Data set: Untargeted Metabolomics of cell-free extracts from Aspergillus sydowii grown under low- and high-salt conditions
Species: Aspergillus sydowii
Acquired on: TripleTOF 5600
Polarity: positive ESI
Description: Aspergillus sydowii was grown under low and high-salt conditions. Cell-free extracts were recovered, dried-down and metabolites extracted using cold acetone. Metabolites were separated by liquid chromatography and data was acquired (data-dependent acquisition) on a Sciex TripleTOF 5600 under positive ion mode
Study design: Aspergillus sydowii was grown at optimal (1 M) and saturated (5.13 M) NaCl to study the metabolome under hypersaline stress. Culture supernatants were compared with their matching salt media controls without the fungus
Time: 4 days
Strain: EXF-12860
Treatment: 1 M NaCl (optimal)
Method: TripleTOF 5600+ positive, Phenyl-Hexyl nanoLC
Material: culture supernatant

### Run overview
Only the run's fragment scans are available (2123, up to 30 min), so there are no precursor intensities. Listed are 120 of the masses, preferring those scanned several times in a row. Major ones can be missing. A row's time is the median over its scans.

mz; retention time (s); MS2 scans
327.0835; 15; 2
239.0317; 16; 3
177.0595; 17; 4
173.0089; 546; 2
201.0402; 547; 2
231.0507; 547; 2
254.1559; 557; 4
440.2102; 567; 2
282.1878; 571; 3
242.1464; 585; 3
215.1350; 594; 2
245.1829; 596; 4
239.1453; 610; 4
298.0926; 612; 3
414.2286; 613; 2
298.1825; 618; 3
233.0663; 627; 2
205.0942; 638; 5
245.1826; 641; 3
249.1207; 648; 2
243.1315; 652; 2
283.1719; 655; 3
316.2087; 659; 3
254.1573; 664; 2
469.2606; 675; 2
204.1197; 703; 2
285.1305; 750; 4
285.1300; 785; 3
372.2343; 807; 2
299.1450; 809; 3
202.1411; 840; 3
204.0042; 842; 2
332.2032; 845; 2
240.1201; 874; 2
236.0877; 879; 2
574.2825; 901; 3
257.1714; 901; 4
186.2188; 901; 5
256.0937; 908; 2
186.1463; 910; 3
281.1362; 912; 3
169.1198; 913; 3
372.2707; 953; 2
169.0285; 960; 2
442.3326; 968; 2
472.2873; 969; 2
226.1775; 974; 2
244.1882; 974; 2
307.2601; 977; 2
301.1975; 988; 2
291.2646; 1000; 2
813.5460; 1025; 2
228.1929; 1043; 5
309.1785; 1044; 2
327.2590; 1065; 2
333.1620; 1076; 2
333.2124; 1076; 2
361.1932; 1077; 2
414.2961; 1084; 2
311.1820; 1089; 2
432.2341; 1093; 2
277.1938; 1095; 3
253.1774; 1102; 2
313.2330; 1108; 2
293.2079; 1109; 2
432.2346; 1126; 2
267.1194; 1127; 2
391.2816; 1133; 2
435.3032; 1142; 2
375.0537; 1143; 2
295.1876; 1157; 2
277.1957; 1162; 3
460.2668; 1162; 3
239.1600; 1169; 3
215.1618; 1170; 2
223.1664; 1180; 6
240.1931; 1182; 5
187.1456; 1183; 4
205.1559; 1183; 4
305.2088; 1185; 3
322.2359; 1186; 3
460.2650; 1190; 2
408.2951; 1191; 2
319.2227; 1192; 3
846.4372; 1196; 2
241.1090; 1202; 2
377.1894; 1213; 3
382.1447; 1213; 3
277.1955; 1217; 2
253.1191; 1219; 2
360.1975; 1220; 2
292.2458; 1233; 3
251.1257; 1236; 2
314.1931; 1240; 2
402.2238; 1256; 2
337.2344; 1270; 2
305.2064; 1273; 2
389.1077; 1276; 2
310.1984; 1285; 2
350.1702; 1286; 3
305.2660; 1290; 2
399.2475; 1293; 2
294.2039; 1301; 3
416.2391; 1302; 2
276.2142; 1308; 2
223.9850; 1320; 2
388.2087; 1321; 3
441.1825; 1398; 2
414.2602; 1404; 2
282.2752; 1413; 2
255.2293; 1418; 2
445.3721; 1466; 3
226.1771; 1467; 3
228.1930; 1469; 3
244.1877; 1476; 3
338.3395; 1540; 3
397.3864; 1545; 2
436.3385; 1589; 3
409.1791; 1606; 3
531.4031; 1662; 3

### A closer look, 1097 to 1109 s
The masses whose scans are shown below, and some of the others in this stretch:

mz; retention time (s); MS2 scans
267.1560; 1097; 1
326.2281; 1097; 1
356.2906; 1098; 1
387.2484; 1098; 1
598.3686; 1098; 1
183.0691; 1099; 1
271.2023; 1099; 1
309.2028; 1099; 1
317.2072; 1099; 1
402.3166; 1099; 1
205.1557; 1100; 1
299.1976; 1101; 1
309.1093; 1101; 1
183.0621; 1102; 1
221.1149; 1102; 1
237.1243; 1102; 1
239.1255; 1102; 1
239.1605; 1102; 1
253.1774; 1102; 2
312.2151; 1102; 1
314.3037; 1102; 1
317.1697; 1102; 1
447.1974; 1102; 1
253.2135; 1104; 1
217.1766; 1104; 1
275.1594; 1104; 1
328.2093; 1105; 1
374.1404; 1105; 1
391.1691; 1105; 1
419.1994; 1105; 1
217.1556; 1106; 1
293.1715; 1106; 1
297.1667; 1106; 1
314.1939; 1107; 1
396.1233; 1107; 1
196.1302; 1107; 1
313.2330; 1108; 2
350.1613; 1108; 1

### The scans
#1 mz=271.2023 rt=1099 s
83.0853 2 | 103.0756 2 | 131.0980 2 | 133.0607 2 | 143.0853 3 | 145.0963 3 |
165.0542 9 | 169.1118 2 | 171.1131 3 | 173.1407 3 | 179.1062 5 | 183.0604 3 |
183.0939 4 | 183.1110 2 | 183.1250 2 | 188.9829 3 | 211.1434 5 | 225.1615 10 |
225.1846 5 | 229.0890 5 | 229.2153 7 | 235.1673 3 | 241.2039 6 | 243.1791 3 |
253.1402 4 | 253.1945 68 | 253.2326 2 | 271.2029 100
Tentative composition C19H27O+. Possibly formed in the source. Confidence 0.82.
Annotated peaks: m/z 143.0853 C11H11+; m/z 225.1615 C17H21+ loss of C2H6O; m/z 253.1945 C19H25+ loss of H2O; m/z 271.2029 precursor

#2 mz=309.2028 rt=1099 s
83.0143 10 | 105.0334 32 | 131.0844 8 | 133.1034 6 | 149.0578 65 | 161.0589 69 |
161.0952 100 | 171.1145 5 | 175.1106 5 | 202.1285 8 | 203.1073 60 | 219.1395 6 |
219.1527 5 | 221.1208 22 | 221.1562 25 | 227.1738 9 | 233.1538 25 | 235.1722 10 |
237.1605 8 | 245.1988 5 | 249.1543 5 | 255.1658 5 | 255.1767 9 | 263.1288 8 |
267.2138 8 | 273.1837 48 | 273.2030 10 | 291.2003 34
Ion C18H29O4+, likely [M+H]+ of C18H28O4; structure open. Confidence 0.73.
Annotated peaks: m/z 83.0143 C4H3O2+; m/z 105.0334 C7H5O+; m/z 131.0844 C10H11+; m/z 161.0589 C10H9O2+; m/z 161.0952 C11H13O+; m/z 175.1106 C12H15O+; m/z 219.1395 C14H19O2+ loss of C4H10O2; m/z 221.1562 C14H21O2+ loss of C4H8O2; m/z 233.1538 C15H21O2+ loss of C3H8O2; m/z 235.1722 C15H23O2+ loss of C3H6O2; m/z 255.1767 C18H23O+ loss of 3 H2O; m/z 273.1837 C18H25O2+ loss of 2 H2O

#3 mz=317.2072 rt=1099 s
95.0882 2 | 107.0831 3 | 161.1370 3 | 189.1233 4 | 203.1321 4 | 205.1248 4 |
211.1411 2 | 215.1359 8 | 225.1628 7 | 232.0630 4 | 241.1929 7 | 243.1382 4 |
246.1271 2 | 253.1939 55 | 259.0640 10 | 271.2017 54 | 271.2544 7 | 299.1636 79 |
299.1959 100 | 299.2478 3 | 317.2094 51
Composition C20H29O3+; not identified further. A better scan would help confirm this.

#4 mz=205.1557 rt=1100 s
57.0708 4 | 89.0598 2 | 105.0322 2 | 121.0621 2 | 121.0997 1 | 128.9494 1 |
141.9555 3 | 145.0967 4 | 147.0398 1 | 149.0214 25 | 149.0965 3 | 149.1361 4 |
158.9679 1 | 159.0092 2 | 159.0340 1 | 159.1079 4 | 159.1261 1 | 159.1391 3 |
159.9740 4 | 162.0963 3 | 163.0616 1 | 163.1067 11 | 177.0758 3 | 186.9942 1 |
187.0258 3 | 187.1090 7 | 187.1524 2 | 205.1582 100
By mass alone: 89.0598 C4H9O2+, 57.0708 C4H9+. No formula scored well. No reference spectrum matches.

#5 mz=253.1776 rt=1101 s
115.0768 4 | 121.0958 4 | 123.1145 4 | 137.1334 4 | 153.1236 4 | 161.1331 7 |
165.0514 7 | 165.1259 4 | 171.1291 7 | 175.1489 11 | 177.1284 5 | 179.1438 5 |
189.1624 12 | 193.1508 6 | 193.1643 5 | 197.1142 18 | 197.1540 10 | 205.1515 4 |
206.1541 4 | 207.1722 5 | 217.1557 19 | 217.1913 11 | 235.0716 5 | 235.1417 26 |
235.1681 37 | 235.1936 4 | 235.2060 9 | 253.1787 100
Tentative composition C15H25O3+.

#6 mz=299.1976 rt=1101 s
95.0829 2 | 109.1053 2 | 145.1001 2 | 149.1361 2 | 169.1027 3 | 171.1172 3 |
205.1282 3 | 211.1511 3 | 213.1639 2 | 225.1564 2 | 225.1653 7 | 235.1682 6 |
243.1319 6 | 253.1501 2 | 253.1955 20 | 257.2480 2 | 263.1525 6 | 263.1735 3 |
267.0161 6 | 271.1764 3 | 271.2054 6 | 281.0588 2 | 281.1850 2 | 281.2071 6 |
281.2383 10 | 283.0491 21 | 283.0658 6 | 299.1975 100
Tentative composition C20H27O2+. A better scan would help confirm this.

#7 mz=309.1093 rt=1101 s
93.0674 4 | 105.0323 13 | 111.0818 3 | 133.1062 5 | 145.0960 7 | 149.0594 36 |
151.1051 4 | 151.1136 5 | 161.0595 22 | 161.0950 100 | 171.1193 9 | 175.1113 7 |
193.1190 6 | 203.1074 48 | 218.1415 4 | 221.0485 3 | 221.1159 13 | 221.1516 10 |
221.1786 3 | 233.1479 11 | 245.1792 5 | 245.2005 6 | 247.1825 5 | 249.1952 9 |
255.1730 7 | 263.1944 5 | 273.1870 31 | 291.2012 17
By mass alone: 145.0960 C6H13N2O2+. Tentative formulas, best first: C14H17N2O6+, score 0.08. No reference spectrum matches.

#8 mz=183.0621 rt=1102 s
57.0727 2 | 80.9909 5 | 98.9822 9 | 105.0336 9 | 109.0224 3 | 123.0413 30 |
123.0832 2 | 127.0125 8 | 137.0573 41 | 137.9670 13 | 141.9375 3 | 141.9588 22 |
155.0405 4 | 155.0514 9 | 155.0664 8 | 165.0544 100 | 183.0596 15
Neutral losses: CH2O2 to 137.0573, C2H4O2 to 123.0413. No formula scored well. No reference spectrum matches.

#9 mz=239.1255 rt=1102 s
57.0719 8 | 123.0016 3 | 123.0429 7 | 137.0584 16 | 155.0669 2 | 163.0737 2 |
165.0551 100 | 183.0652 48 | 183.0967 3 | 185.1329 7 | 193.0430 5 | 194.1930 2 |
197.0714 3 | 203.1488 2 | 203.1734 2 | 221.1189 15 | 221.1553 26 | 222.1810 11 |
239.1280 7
Ion C13H19O4+, likely [M+H]+ of C13H18O4; structure open. Confidence 0.96.
Annotated peaks: m/z 123.0429 C7H7O2+; m/z 137.0584 C8H9O2+; m/z 165.0551 C9H9O3+ loss of C4H10O; m/z 183.0652 C9H11O4+ loss of C4H8; m/z 221.1189 C13H17O3+ loss of H2O; m/z 239.1280 precursor

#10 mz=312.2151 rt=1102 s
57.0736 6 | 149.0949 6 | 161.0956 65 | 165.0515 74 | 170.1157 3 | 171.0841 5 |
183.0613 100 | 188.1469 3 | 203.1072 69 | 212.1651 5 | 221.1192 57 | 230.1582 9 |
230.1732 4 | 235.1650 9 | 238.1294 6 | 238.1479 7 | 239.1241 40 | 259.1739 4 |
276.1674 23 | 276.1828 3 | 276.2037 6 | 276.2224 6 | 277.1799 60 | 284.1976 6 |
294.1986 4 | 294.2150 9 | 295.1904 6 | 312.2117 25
Ion C17H30NO4+, likely [M+NH4]+ of C17H26O4; structure open. Much of the strong signal is not assigned to this ion.

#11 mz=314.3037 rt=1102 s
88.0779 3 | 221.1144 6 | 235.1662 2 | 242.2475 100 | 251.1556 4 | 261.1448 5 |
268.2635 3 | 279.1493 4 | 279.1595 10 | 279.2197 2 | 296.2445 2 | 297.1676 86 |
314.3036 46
Tentative composition C19H40NO2+. Confidence 0.60.
Candidates for C19H39NO2 [M+H]+, with the chance of each: CCCCCCCCCCCCCCC(=O)OCC(C)(C)N (in silico): 0.15; not listed: 0.85
Annotated peaks: m/z 242.2475 C15H32NO+ loss of C4H8O; m/z 314.3036 precursor

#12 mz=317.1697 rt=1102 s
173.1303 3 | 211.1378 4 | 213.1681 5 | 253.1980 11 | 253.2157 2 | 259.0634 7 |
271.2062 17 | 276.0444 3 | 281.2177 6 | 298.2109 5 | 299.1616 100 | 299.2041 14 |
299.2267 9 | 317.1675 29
Comes out with scan 10, and together they fit one molecule, C17H26O4, as [M+NH4]+ there and [M+Na]+ here. So this ion is probably C17H26NaO4+.
Annotated peaks: m/z 299.1616 C17H24NaO3+ loss of H2O

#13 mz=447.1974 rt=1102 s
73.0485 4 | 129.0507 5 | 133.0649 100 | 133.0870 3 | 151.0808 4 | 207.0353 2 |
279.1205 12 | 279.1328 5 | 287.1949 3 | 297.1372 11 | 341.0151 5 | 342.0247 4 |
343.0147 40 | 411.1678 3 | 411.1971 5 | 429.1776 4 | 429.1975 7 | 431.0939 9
Ion C24H31O8+, likely [M+H]+ of C24H30O8; structure open. A better scan would help confirm this. Confidence 0.74.
Annotated peaks: m/z 133.0649 C9H9O+; m/z 279.1205 C15H19O5+

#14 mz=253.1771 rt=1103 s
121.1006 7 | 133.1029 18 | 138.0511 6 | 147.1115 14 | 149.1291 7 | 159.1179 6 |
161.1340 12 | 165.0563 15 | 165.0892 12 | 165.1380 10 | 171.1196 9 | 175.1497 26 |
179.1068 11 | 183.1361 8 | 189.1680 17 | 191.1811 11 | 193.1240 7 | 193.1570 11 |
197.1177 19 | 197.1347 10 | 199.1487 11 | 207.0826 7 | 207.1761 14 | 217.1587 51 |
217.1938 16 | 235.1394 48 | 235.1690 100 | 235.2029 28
Neutral losses: H2O to 235.1690, C2H4O2 to 193.1570. By mass alone: 147.1115 C6H15N2O2+. No formula scored well. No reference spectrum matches.

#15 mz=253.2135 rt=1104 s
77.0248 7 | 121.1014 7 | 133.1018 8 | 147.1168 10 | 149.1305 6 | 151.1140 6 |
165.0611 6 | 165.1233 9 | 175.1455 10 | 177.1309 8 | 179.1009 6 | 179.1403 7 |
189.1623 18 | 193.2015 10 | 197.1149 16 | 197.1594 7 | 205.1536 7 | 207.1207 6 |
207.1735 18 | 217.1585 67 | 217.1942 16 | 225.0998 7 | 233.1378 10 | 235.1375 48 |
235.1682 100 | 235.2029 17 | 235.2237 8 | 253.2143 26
Tentative composition C16H29O2+. A better scan would help confirm this. Much of the strong signal is not assigned to this ion.

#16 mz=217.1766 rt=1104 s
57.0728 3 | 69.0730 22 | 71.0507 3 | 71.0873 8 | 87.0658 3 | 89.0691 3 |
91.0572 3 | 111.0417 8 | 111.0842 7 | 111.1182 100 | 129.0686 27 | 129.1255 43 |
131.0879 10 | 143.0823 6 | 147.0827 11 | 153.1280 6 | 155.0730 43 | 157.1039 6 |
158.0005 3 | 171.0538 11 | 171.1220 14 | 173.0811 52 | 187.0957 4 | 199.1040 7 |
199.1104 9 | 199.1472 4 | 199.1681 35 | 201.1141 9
Neutral losses: H2O to 199.1681. By mass alone: 111.1182 C8H15+, 71.0873 C5H11+. No formula scored well. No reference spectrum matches.

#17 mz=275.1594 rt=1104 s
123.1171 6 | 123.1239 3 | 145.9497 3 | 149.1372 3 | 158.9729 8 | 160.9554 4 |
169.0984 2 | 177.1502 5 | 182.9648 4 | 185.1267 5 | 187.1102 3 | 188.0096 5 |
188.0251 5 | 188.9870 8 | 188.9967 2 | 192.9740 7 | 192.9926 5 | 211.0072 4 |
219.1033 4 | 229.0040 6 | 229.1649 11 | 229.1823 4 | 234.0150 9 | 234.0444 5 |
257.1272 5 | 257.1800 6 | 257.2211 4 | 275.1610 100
Tentative composition C15H24NaO3+. This ion alone may not settle the call.

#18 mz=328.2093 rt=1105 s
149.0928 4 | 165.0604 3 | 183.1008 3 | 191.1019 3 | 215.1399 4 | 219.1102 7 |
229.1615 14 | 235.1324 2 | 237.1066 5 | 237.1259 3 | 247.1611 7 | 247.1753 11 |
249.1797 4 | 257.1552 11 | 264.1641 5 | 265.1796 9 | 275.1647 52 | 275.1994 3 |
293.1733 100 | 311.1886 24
Tentative composition C17H30NO5+. Confidence 0.73.
Annotated peaks: m/z 229.1615 C16H21O+; m/z 257.1552 C17H21O2+; m/z 265.1796 C16H25O3+ loss of CH5NO2; m/z 275.1647 C17H23O3+ loss of 2 H2O + NH3; m/z 293.1733 C17H25O4+ loss of H2O + NH3; m/z 311.1886 C17H27O5+ loss of NH3

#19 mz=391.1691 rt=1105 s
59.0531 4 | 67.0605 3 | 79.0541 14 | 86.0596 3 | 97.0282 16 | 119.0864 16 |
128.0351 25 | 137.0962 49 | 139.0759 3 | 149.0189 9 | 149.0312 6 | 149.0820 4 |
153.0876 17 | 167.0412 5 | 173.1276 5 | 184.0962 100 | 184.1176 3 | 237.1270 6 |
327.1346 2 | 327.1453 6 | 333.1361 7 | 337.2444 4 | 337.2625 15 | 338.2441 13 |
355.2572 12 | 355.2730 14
Tentative formulas, best first: C16H27N2O9+, score 0.12. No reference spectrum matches.

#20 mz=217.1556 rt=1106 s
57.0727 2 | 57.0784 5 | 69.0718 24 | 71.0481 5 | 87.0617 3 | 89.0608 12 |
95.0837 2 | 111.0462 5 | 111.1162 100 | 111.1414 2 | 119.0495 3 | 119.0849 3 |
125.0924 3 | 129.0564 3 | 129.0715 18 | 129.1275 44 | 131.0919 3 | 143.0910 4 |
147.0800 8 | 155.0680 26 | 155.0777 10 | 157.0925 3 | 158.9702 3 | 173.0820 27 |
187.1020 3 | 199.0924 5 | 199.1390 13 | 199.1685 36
By mass alone: 111.1162 C8H15+, 89.0608 C4H9O2+, 69.0718 C5H9+. No formula scored well. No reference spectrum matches.

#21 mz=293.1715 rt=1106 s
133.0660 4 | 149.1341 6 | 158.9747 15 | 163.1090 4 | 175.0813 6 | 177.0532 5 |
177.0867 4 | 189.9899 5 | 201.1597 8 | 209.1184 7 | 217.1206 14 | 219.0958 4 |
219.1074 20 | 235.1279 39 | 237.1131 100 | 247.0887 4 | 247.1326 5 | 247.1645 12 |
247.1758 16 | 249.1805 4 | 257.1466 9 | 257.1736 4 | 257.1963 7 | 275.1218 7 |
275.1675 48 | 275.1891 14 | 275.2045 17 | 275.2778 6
Ion C17H25O4+, likely [M+H]+ of C17H24O4; structure open. A better scan would help confirm this. Confidence 0.73.
Annotated peaks: m/z 149.1341 C11H17+; m/z 177.0532 C10H9O3+; m/z 209.1184 C12H17O3+ loss of C5H8O; m/z 217.1206 C14H17O2+ loss of C3H8O2; m/z 237.1131 C13H17O4+ loss of C4H8; m/z 247.1326 C15H19O3+ loss of C2H6O; m/z 275.1675 C17H23O3+ loss of H2O

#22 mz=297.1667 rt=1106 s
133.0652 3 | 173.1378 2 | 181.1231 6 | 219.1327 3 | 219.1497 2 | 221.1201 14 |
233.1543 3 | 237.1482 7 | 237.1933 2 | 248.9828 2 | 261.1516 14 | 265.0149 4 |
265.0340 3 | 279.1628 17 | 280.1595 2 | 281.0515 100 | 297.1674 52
Reads as siloxane background ion. Confidence 0.95.

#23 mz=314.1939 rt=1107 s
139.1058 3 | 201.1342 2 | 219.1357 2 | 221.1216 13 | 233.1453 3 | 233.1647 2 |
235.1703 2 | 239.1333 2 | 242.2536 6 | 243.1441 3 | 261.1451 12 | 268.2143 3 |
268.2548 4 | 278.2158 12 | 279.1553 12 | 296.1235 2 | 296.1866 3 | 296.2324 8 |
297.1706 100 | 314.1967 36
Ion C16H28NO5+, likely [M+NH4]+ of C16H24O5; structure open. Confidence 0.85.
Annotated peaks: m/z 297.1706 C16H25O5+ loss of NH3; m/z 314.1967 precursor

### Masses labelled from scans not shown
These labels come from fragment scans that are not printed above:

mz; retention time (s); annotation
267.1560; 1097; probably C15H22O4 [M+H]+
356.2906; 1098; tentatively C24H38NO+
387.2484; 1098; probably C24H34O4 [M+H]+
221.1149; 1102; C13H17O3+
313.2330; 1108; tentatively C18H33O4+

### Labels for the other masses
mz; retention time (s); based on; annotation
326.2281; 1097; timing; probably [M+NH4]+ of the molecule that gives 309.2028 (C18H28O4)
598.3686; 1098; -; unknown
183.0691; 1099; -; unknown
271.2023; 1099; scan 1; tentatively C19H27O+
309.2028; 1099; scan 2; probably C18H28O4 [M+H]+
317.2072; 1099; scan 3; probably C20H29O3+
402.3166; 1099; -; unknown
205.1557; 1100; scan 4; unknown
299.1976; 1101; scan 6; tentatively C20H27O2+
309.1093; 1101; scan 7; unknown
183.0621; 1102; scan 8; unknown
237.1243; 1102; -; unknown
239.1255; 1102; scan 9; probably C13H18O4 [M+H]+
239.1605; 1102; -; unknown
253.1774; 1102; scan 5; tentatively C15H25O3+
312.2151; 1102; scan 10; probably C17H26O4 [M+NH4]+ (the spectrum may be mixed)
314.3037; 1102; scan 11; tentatively C19H40NO2+
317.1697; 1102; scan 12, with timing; probably [M+Na]+ of the molecule that gives 312.2151 (C17H26O4)
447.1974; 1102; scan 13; probably C24H30O8 [M+H]+
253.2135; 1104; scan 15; tentatively C16H29O2+ (the spectrum may be mixed)
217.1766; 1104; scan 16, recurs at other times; unknown (perhaps background, or a peak's tail)
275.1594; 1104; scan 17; tentatively C15H24NaO3+
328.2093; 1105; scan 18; tentatively C17H30NO5+
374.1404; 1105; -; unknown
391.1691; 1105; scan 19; unknown
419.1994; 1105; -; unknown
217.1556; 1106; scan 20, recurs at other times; unknown (perhaps background, or a peak's tail)
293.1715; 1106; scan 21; probably C17H24O4 [M+H]+
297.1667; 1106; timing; probably [M+H]+ of the molecule that gives 314.1939 (C16H24O5)
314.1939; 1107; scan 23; probably C16H24O5 [M+NH4]+
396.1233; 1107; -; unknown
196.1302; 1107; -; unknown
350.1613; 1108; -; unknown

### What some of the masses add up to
- At 1099 s, 2 masses probably come from one molecule, C18H28O4: 309.2028 [M+H]+ and 326.2281 [M+NH4]+.
- At 1102 s, 2 masses probably come from one molecule, C17H26O4: 312.2151 [M+NH4]+ and 317.1697 [M+Na]+.
- At 1107 s, 2 masses probably come from one molecule, C16H24O5: 314.1939 [M+NH4]+ and 297.1667 [M+H]+.